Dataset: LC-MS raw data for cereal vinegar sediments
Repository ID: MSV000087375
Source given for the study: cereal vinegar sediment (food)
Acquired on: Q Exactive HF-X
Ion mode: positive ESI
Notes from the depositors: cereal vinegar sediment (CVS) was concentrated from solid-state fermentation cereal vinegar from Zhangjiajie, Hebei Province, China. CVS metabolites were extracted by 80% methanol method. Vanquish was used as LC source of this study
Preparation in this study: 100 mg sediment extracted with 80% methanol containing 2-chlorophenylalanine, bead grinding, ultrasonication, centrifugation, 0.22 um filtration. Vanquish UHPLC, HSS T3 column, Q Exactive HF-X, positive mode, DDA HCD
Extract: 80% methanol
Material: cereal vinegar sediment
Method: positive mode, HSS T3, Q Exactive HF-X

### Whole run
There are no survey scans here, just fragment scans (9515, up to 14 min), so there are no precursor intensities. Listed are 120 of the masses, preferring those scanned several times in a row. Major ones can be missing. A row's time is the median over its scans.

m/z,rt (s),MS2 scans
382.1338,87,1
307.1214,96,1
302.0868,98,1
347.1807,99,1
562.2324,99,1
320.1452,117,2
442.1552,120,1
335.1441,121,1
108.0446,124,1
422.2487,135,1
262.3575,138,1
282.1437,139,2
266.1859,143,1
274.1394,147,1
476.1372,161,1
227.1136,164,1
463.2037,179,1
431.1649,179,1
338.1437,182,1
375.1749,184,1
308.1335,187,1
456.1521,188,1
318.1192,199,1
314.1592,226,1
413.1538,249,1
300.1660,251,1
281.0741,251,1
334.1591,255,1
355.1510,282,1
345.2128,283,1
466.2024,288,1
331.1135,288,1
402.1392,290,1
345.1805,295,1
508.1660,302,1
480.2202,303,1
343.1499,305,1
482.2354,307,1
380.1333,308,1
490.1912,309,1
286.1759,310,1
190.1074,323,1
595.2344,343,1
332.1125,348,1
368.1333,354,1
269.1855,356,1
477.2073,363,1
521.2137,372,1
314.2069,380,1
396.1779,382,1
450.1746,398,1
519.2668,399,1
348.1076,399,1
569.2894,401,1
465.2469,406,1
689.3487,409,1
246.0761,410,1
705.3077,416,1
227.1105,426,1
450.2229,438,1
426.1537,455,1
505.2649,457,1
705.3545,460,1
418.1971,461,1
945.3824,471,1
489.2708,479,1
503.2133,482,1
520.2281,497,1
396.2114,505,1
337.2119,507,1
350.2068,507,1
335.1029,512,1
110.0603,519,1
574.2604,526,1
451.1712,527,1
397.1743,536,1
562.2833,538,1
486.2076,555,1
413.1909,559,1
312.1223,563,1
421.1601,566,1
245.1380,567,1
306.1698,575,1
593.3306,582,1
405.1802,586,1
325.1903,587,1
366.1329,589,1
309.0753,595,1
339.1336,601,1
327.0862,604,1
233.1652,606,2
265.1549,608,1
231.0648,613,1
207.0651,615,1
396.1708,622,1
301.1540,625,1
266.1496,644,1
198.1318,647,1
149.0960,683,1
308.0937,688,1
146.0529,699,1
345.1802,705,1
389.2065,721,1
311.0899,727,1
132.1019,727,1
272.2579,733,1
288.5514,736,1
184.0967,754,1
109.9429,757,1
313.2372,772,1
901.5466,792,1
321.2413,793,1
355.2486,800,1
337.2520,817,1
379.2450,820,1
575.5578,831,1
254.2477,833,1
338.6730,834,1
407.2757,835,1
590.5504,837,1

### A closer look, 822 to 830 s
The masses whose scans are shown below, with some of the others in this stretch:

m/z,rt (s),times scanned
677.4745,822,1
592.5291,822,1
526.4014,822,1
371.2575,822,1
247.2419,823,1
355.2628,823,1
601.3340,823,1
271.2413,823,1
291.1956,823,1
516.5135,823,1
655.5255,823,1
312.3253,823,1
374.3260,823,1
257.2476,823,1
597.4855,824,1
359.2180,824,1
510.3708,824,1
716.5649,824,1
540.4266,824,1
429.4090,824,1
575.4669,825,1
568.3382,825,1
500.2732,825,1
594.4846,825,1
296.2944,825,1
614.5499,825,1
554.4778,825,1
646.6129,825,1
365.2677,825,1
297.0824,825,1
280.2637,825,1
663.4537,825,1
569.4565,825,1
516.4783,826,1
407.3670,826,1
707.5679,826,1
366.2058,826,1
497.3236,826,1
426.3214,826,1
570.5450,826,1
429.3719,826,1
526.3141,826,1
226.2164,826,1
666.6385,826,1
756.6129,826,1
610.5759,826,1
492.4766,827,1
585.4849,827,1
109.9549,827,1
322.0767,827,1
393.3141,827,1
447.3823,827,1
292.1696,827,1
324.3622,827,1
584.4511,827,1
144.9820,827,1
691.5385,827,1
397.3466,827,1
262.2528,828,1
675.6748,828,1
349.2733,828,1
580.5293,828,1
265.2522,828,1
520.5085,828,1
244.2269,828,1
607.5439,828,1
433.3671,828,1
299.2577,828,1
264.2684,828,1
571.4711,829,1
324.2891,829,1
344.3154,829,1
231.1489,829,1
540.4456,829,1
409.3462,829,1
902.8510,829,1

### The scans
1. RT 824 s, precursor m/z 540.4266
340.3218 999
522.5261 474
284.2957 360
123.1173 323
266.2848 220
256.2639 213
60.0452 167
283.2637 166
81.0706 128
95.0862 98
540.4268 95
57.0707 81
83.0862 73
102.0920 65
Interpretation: Likely formula C31H57NO6 ([M+H]+, ion C31H58NO6+). This scan alone may not settle the call. (p = 0.84).
Annotated peaks: 57.0707 = C4H9+ | 60.0452 = C2H6NO+ | 81.0706 = C6H9+ | 83.0862 = C6H11+ | 95.0862 = C7H11+ | 102.0920 = C5H12NO+ | 123.1173 = C9H15+ | 256.2639 = C16H34NO+ | 266.2848 = C18H36N+ | 283.2637 = C18H35O2+ | 284.2957 = C18H38NO+ | 340.3218 = C21H42NO2+ | 540.4268 = C31H58NO6+ (precursor)
Possible structures for C31H57NO6 [M+H]+ (probability): CCCCCCCCCCCCCCCC(=O)OCCN1C(C)(C)CC(OC(=O)CCC(=O)O)CC1(C)C (in silico): 18% | something else: 82%

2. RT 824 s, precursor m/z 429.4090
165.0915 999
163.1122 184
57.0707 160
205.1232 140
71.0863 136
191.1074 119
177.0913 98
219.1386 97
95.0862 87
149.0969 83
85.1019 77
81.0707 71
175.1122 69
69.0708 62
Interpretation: Low-mass fragments fit 163.1122 C11H15O+, 149.0969 C10H13O+, 95.0862 C7H11+, 85.1019 C6H13+, 81.0707 C6H9+, 71.0863 C5H11+, 69.0708 C5H9+, 57.0707 C4H9+.

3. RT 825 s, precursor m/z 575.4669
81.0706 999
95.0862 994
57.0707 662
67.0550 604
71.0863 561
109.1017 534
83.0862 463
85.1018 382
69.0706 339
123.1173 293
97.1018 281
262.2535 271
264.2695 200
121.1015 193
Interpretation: Best ion formula, uncertain: C36H63O5+.
Annotated peaks: 57.0707 = C4H9+ | 67.0550 = C5H7+ | 69.0706 = C5H9+ | 71.0863 = C5H11+ | 81.0706 = C6H9+ | 83.0862 = C6H11+ | 85.1018 = C6H13+ | 95.0862 = C7H11+ | 97.1018 = C7H13+ | 109.1017 = C8H13+ | 121.1015 = C9H13+ | 123.1173 = C9H15+

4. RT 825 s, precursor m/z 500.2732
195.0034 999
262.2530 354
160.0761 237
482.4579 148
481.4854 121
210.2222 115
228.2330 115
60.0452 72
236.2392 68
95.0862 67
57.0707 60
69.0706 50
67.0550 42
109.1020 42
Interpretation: Low-mass fragments fit 95.0862 C7H11+, 69.0706 C5H9+, 60.0452 C2H6NO+, 57.0707 C4H9+.

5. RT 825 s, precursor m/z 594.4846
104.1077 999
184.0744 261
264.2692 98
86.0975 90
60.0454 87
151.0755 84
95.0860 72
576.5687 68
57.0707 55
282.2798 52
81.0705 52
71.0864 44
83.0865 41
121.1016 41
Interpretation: A weak lead: LPC O-24:0, C32H68NO6P, [M+H]+. (p = 0.66).
Annotated peaks: 57.0707 = C4H9+ | 60.0454 = C2H6NO+ | 71.0864 = C5H11+ | 81.0705 = C6H9+ | 83.0865 = C6H11+ | 86.0975 = C5H12N+ | 95.0860 = C7H11+ | 104.1077 = C5H14NO+ | 121.1016 = C9H13+ | 151.0755 = C9H11O2+ | 184.0744 = C5H15NO4P+ | 264.2692 = C18H34N+ | 282.2798 = C18H36NO+

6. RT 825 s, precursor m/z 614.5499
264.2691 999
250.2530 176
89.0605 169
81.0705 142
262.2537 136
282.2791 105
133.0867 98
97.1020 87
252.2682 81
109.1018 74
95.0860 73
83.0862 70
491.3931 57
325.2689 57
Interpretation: Likely the lipid Cer 40:5;O2 (C40H71NO3, [M+H]+). (p = 0.79).
Annotated peaks: 81.0705 = C6H9+ | 83.0862 = C6H11+ | 95.0860 = C7H11+ | 97.1020 = C7H13+ | 109.1018 = C8H13+ | 262.2537 = C18H32N+ | 264.2691 = C18H34N+

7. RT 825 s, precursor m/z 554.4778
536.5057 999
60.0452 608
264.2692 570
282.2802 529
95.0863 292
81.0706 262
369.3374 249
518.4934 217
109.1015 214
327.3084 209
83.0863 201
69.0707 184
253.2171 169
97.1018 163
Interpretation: Best ion formula, uncertain: C33H64NO5+. Another ion of the same compound would help confirm this. (p = 0.69).
Annotated peaks: 60.0452 = C2H6NO+ | 69.0707 = C5H9+ | 81.0706 = C6H9+ | 83.0863 = C6H11+ | 95.0863 = C7H11+ | 97.1018 = C7H13+ | 109.1015 = C8H13+ | 253.2171 = C16H29O2+ | 264.2692 = C18H34N+ | 282.2802 = C18H36NO+ | 369.3374 = C23H45O3+

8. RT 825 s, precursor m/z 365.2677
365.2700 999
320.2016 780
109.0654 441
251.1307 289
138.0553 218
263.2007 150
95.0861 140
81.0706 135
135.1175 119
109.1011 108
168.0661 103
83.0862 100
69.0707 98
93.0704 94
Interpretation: The ion is C22H37O4+. (p = 0.94).
Annotated peaks: 69.0707 = C5H9+ | 81.0706 = C6H9+ | 83.0862 = C6H11+ | 93.0704 = C7H9+ | 95.0861 = C7H11+ | 109.0654 = C7H9O+ | 109.1011 = C8H13+ | 135.1175 = C10H15+ | 365.2700 = C22H37O4+ (precursor)

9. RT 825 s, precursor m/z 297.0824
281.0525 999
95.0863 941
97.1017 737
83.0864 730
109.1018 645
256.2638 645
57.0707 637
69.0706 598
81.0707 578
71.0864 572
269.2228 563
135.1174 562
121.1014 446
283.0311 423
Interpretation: Low-mass fragments fit 95.0863 C7H11+, 83.0864 C6H11+, 81.0707 C6H9+, 71.0864 C5H11+, 69.0706 C5H9+, 57.0707 C4H9+.

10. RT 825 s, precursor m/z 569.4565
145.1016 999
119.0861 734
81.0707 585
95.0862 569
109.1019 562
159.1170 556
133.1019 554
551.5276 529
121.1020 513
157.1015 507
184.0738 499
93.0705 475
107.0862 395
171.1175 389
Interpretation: Low-mass fragments fit 171.1175 C13H15+, 159.1170 C12H15+, 157.1015 C12H13+, 145.1016 C11H13+, 133.1019 C10H13+, 121.1020 C9H13+, 119.0861 C9H11+, 109.1019 C8H13+, 107.0862 C8H11+, 95.0862 C7H11+, 93.0705 C7H9+, 81.0707 C6H9+.

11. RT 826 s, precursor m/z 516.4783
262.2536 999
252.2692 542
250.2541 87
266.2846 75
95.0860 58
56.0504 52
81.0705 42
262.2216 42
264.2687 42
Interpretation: Tentative formulas, best first: C34H62NO2+, score 0.64. If right, neutral C34H61NO2, [M+H]+. Under C34H62NO2+: assigned ions: 266.2846 C18H36N+, 262.2536 C18H32N+, 252.2692 C17H34N+, 250.2541 C17H32N+, 95.0860 C7H11+, 81.0705 C6H9+, 56.0504 C3H6N+.

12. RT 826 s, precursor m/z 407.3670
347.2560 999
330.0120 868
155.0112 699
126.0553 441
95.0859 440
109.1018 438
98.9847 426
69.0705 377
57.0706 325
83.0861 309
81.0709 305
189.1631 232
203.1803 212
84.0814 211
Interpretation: Low-mass fragments fit 126.0553 C6H8NO2+, 109.1018 C8H13+, 95.0859 C7H11+, 84.0814 C5H10N+, 83.0861 C6H11+, 69.0705 C5H9+, 57.0706 C4H9+.

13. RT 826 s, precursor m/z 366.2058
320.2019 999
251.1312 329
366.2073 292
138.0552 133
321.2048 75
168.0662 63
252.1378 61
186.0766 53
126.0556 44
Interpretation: Likely formula C23H27NO3 ([M+H]+, ion C23H28NO3+). (p = 0.85).
Annotated peaks: 126.0556 = C6H8NO2+ | 138.0552 = C7H8NO2+ | 168.0662 = C8H10NO3+ | 251.1312 = C17H17NO+• | 320.2019 = C22H26NO+ loss of CH2O2 | 366.2073 = C23H28NO3+ (precursor)

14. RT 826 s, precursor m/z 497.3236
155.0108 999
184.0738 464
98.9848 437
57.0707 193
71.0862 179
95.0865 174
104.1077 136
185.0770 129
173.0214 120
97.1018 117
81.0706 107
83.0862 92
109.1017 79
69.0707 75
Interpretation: Low-mass fragments fit 109.1017 C8H13+, 104.1077 C5H14NO+, 97.1018 C7H13+, 95.0865 C7H11+, 83.0862 C6H11+, 81.0706 C6H9+, 71.0862 C5H11+, 69.0707 C5H9+, 57.0707 C4H9+.

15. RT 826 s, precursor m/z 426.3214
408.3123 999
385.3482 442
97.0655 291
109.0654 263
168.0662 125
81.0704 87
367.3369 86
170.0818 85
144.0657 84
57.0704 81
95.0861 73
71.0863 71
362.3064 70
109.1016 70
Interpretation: The ion is C24H44NO5+. (p = 0.98).
Annotated peaks: 57.0704 = C4H9+ | 71.0863 = C5H11+ | 81.0704 = C6H9+ | 95.0861 = C7H11+ | 97.0655 = C6H9O+ | 109.0654 = C7H9O+ | 109.1016 = C8H13+ | 144.0657 = C6H10NO3+ | 168.0662 = C8H10NO3+ | 170.0818 = C8H12NO3+ | 362.3064 = C23H40NO2+ loss of CH2O2 + H2O | 408.3123 = C24H42NO4+ loss of H2O

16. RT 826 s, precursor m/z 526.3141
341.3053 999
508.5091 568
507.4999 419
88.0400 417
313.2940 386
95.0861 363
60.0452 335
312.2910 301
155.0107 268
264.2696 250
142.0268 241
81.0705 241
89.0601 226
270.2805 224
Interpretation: A weak lead: LPS 18:0, C24H48NO9P, [M+H]+. (p = 0.57).
Annotated peaks: 60.0452 = C2H6NO+ | 81.0705 = C6H9+ | 88.0400 = C3H6NO2+ | 89.0601 = C4H9O2+ | 95.0861 = C7H11+ | 142.0268 = C2H9NO4P+ | 155.0107 = C3H8O5P+ | 264.2696 = C18H34N+ | 270.2805 = C17H36NO+ | 312.2910 = C19H38NO2+ | 341.3053 = C21H41O3+

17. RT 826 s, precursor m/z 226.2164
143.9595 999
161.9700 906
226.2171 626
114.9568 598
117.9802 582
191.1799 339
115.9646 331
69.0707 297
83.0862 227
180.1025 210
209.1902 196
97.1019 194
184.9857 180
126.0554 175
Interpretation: Best ion formula, uncertain: C14H28NO+. Some main peaks are unassigned, so the spectrum may be mixed.

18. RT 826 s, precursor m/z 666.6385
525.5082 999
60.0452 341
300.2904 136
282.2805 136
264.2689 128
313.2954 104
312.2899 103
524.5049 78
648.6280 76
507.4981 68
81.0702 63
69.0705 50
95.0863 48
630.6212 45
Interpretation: The ion is C42H84NO4+.

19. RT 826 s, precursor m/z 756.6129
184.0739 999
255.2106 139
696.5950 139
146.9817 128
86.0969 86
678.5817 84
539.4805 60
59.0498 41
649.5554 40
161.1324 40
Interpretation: Neutral losses: C2H4O2 to 696.5950. Low-mass fragments fit 86.0969 C5H12N+.

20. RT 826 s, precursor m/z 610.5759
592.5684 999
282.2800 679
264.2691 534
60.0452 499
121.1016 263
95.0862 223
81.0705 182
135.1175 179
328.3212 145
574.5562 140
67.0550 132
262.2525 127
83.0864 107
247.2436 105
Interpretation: [M+H]+ of Cer 38:1;O3, C38H75NO4. (p = 0.90).
Annotated peaks: 60.0452 = C2H6NO+ | 67.0550 = C5H7+ | 81.0705 = C6H9+ | 83.0864 = C6H11+ | 95.0862 = C7H11+ | 121.1016 = C9H13+ | 135.1175 = C10H15+ | 247.2436 = C18H31+ | 264.2691 = C18H34N+ | 282.2800 = C18H36NO+ | 574.5562 = C38H72NO2+ loss of 2 H2O | 592.5684 = C38H74NO3+ loss of H2O

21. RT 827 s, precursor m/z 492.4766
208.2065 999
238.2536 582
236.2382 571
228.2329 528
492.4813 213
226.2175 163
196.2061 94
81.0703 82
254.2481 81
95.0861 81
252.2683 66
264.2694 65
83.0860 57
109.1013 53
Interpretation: The ion is C32H62NO2+. (p = 1.00). Likely class: Sphingolipids.
Annotated peaks: 81.0703 = C6H9+ | 83.0860 = C6H11+ | 95.0861 = C7H11+ | 109.1013 = C8H13+ | 196.2061 = C13H26N+ | 208.2065 = C14H26N+ | 226.2175 = C14H28NO+ | 228.2329 = C14H30NO+ | 236.2382 = C16H30N+ | 238.2536 = C16H32N+ | 254.2481 = C16H32NO+ | 264.2694 = C18H34N+ | 492.4813 = C32H62NO2+ (precursor)

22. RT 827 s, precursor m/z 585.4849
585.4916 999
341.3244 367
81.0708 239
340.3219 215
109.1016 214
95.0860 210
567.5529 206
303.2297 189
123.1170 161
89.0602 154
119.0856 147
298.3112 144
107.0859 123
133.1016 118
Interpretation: Low-mass fragments fit 133.1016 C10H13+, 123.1170 C9H15+, 119.0856 C9H11+, 109.1016 C8H13+, 107.0859 C8H11+, 95.0860 C7H11+, 89.0602 C4H9O2+, 81.0708 C6H9+.

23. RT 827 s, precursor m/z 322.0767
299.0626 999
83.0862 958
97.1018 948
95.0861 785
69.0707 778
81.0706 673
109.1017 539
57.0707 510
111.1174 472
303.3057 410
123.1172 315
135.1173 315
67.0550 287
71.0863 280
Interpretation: Low-mass fragments fit 111.1174 C8H15+, 109.1017 C8H13+, 97.1018 C7H13+, 95.0861 C7H11+, 83.0862 C6H11+, 81.0706 C6H9+, 71.0863 C5H11+, 69.0707 C5H9+, 67.0550 C5H7+, 57.0707 C4H9+.

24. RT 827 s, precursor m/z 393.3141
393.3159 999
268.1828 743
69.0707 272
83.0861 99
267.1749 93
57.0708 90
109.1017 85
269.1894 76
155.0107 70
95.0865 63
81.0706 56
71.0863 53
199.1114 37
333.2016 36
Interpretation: [M+H]+ of C28H40O; best candidate, uncertain: Ergosta-4,6,8(14),22-tetraen-3-one, CC(C)C(C)C=CC(C)C1CCC2=C3C=CC4=CC(=O)CCC4(C)C3CCC21C. (p = 0.66).
Annotated peaks: 57.0708 = C4H9+ | 69.0707 = C5H9+ | 71.0863 = C5H11+ | 81.0706 = C6H9+ | 83.0861 = C6H11+ | 95.0865 = C7H11+ | 109.1017 = C8H13+ | 267.1749 = C19H23O+ | 268.1828 = C19H24O+• | 393.3159 = C28H41O+ (precursor)
Possible structures for C28H40O [M+H]+ (probability): Ergosta-4,6,8(14),22-tetraen-3-one, CC(C)C(C)C=CC(C)C1CCC2=C3C=CC4=CC(=O)CCC4(C)C3CCC21C: 66% | something else: 34%

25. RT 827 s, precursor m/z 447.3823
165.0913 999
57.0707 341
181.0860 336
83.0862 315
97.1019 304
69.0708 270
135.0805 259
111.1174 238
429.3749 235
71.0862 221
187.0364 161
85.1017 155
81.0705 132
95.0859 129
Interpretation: Best ion formula, uncertain: C29H51O3+. This scan alone may not settle the call. (p = 0.87).
Annotated peaks: 57.0707 = C4H9+ | 69.0708 = C5H9+ | 71.0862 = C5H11+ | 81.0705 = C6H9+ | 83.0862 = C6H11+ | 85.1017 = C6H13+ | 95.0859 = C7H11+ | 97.1019 = C7H13+ | 111.1174 = C8H15+ | 135.0805 = C9H11O+ | 165.0913 = C10H13O2+ | 181.0860 = C10H13O3+ | 429.3749 = C29H49O2+ loss of H2O

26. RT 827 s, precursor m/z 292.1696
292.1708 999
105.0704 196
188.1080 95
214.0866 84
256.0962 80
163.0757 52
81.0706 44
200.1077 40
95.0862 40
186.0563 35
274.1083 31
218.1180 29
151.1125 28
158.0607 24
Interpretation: Best ion formula, uncertain: C20H22NO+. (p = 0.72).
Annotated peaks: 81.0706 = C6H9+ | 95.0862 = C7H11+ | 105.0704 = C8H9+ | 151.1125 = C10H15O+ | 158.0607 = C10H8NO+ | 188.1080 = C12H14NO+ | 200.1077 = C13H14NO+ loss of C7H8 | 292.1708 = C20H22NO+ (precursor)

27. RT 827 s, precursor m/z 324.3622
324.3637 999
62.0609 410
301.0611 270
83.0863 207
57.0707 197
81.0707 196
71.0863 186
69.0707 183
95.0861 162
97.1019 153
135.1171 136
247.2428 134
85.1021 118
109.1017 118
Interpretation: Low-mass fragments fit 109.1017 C8H13+, 97.1019 C7H13+, 95.0861 C7H11+, 85.1021 C6H13+, 83.0863 C6H11+, 81.0707 C6H9+, 71.0863 C5H11+, 69.0707 C5H9+, 62.0609 C2H8NO+, 57.0707 C4H9+.

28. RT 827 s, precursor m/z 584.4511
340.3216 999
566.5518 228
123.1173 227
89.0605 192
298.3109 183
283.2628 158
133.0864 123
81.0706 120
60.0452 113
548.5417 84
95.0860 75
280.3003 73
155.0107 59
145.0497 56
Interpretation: Tentative formulas, best first: C33H62NO7+, score 0.60. Under C33H62NO7+: peaks explained: 340.3216 C21H42NO2+, 298.3109 C19H40NO+, 280.3003 C19H38N+, 145.0497 C6H9O4+, 123.1173 C9H15+, 95.0860 C7H11+, 81.0706 C6H9+, 60.0452 C2H6NO+.

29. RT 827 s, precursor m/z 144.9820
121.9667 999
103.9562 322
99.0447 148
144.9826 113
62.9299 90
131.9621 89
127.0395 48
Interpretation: Likely inorganic or metal-containing ion. (p = 0.80)

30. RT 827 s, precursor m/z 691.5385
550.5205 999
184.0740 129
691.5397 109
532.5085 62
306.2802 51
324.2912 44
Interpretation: Best ion formula, uncertain: C37H76N2O7P+. (p = 0.73).
Annotated peaks: 184.0740 = C5H15NO4P+ | 306.2802 = C20H36NO+ | 324.2912 = C20H38NO2+ | 550.5205 = C35H68NO3+ | 691.5397 = C37H76N2O7P+ (precursor)

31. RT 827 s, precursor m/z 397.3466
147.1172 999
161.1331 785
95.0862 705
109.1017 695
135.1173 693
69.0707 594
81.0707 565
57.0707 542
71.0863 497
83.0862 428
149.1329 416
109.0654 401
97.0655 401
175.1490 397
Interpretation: The ion is C28H45O+. (p = 1.00).
Annotated peaks: 57.0707 = C4H9+ | 69.0707 = C5H9+ | 71.0863 = C5H11+ | 81.0707 = C6H9+ | 83.0862 = C6H11+ | 95.0862 = C7H11+ | 97.0655 = C6H9O+ | 109.0654 = C7H9O+ | 109.1017 = C8H13+ | 135.1173 = C10H15+ | 147.1172 = C11H15+ | 149.1329 = C11H17+ | 161.1331 = C12H17+ | 175.1490 = C13H19+

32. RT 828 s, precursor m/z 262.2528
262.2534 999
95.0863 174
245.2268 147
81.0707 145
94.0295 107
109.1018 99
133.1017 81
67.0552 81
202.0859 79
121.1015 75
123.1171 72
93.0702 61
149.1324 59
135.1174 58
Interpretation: The ion is C18H32N+. Possibly formed in the source. (p = 0.99).
Annotated peaks: 67.0552 = C5H7+ | 81.0707 = C6H9+ | 93.0702 = C7H9+ | 95.0863 = C7H11+ | 109.1018 = C8H13+ | 121.1015 = C9H13+ | 123.1171 = C9H15+ | 133.1017 = C10H13+ | 135.1174 = C10H15+ | 149.1324 = C11H17+ | 245.2268 = C18H29+ loss of NH3 | 262.2534 = C18H32N+ (precursor)

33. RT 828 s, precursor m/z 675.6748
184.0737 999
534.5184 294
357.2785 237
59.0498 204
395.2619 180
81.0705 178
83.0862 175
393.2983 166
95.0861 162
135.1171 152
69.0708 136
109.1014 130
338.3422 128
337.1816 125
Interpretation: Low-mass fragments fit 135.1171 C10H15+, 109.1014 C8H13+, 95.0861 C7H11+, 83.0862 C6H11+, 81.0705 C6H9+, 69.0708 C5H9+, 59.0498 C3H7O+.

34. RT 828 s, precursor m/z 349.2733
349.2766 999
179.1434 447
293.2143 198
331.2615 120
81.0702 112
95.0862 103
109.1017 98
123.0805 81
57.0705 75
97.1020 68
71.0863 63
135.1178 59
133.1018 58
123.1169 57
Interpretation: Best ion formula, uncertain: C22H37O3+. This scan alone may not settle the call. (p = 0.71).
Annotated peaks: 57.0705 = C4H9+ | 71.0863 = C5H11+ | 81.0702 = C6H9+ | 95.0862 = C7H11+ | 97.1020 = C7H13+ | 109.1017 = C8H13+ | 123.0805 = C8H11O+ | 123.1169 = C9H15+ | 133.1018 = C10H13+ | 135.1178 = C10H15+ | 179.1434 = C12H19O+ | 349.2766 = C22H37O3+ (precursor)

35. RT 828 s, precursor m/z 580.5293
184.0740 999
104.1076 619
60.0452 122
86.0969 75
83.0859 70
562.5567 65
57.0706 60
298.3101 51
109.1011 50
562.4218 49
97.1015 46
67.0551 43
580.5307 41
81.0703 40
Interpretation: Low-mass fragments fit 104.1076 C5H14NO+, 86.0969 C5H12N+, 83.0859 C6H11+, 60.0452 C2H6NO+, 57.0706 C4H9+.

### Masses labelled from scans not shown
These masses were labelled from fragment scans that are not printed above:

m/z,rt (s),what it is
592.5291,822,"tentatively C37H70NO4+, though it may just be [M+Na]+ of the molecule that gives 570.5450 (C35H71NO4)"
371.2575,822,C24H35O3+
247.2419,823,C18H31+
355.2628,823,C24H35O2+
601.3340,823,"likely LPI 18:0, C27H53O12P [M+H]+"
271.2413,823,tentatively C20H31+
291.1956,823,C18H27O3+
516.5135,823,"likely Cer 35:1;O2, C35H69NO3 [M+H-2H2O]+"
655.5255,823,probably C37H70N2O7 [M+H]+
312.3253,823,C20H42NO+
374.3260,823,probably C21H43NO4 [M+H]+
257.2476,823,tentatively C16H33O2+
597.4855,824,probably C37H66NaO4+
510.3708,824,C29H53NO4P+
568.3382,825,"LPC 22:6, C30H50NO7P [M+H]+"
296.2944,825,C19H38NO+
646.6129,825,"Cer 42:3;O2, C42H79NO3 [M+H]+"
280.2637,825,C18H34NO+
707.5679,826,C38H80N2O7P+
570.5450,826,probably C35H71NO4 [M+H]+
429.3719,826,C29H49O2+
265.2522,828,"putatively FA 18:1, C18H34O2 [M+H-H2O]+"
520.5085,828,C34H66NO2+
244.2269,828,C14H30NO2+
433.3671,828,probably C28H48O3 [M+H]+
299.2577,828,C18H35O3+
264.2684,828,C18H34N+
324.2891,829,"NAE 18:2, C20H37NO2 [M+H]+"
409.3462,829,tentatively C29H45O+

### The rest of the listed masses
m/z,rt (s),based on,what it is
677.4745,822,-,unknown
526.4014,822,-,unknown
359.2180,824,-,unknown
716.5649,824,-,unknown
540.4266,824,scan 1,probably C31H57NO6 [M+H]+
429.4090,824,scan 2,unknown
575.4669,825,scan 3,tentatively C36H63O5+
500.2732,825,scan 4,unknown
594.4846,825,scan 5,"tentatively LPC O-24:0, C32H68NO6P [M+H]+"
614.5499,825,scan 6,"likely Cer 40:5;O2, C40H71NO3 [M+H]+"
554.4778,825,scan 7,tentatively C33H64NO5+
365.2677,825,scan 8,C22H37O4+
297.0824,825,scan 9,unknown
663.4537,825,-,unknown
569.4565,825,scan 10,unknown
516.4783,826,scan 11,unknown
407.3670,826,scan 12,unknown
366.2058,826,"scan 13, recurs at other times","probably C23H27NO3 [M+H]+ (perhaps background, or a peak's tail)"
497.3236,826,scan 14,unknown
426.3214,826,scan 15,C24H44NO5+
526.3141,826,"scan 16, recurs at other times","tentatively LPS 18:0, C24H48NO9P [M+H]+ (perhaps background, or a peak's tail)"
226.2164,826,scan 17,tentatively C14H28NO+ (the spectrum may be mixed)
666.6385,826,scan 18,probably C42H84NO4+
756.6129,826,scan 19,unknown
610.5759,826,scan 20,"Cer 38:1;O3, C38H75NO4 [M+H]+"
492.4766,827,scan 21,C32H62NO2+
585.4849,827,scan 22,unknown
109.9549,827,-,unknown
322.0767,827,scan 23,unknown
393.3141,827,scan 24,"tentatively Ergosta-4,6,8(14),22-tetraen-3-one, C28H40O [M+H]+"
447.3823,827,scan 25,tentatively C29H51O3+
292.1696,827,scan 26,tentatively C20H22NO+
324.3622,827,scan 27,unknown
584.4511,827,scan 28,unknown
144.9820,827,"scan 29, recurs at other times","probably an inorganic or metal-containing ion (perhaps background, or a peak's tail)"
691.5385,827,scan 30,tentatively C37H76N2O7P+
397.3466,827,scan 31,C28H45O+
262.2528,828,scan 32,C18H32N+
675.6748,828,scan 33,unknown
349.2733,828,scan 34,tentatively C22H37O3+
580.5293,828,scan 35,unknown
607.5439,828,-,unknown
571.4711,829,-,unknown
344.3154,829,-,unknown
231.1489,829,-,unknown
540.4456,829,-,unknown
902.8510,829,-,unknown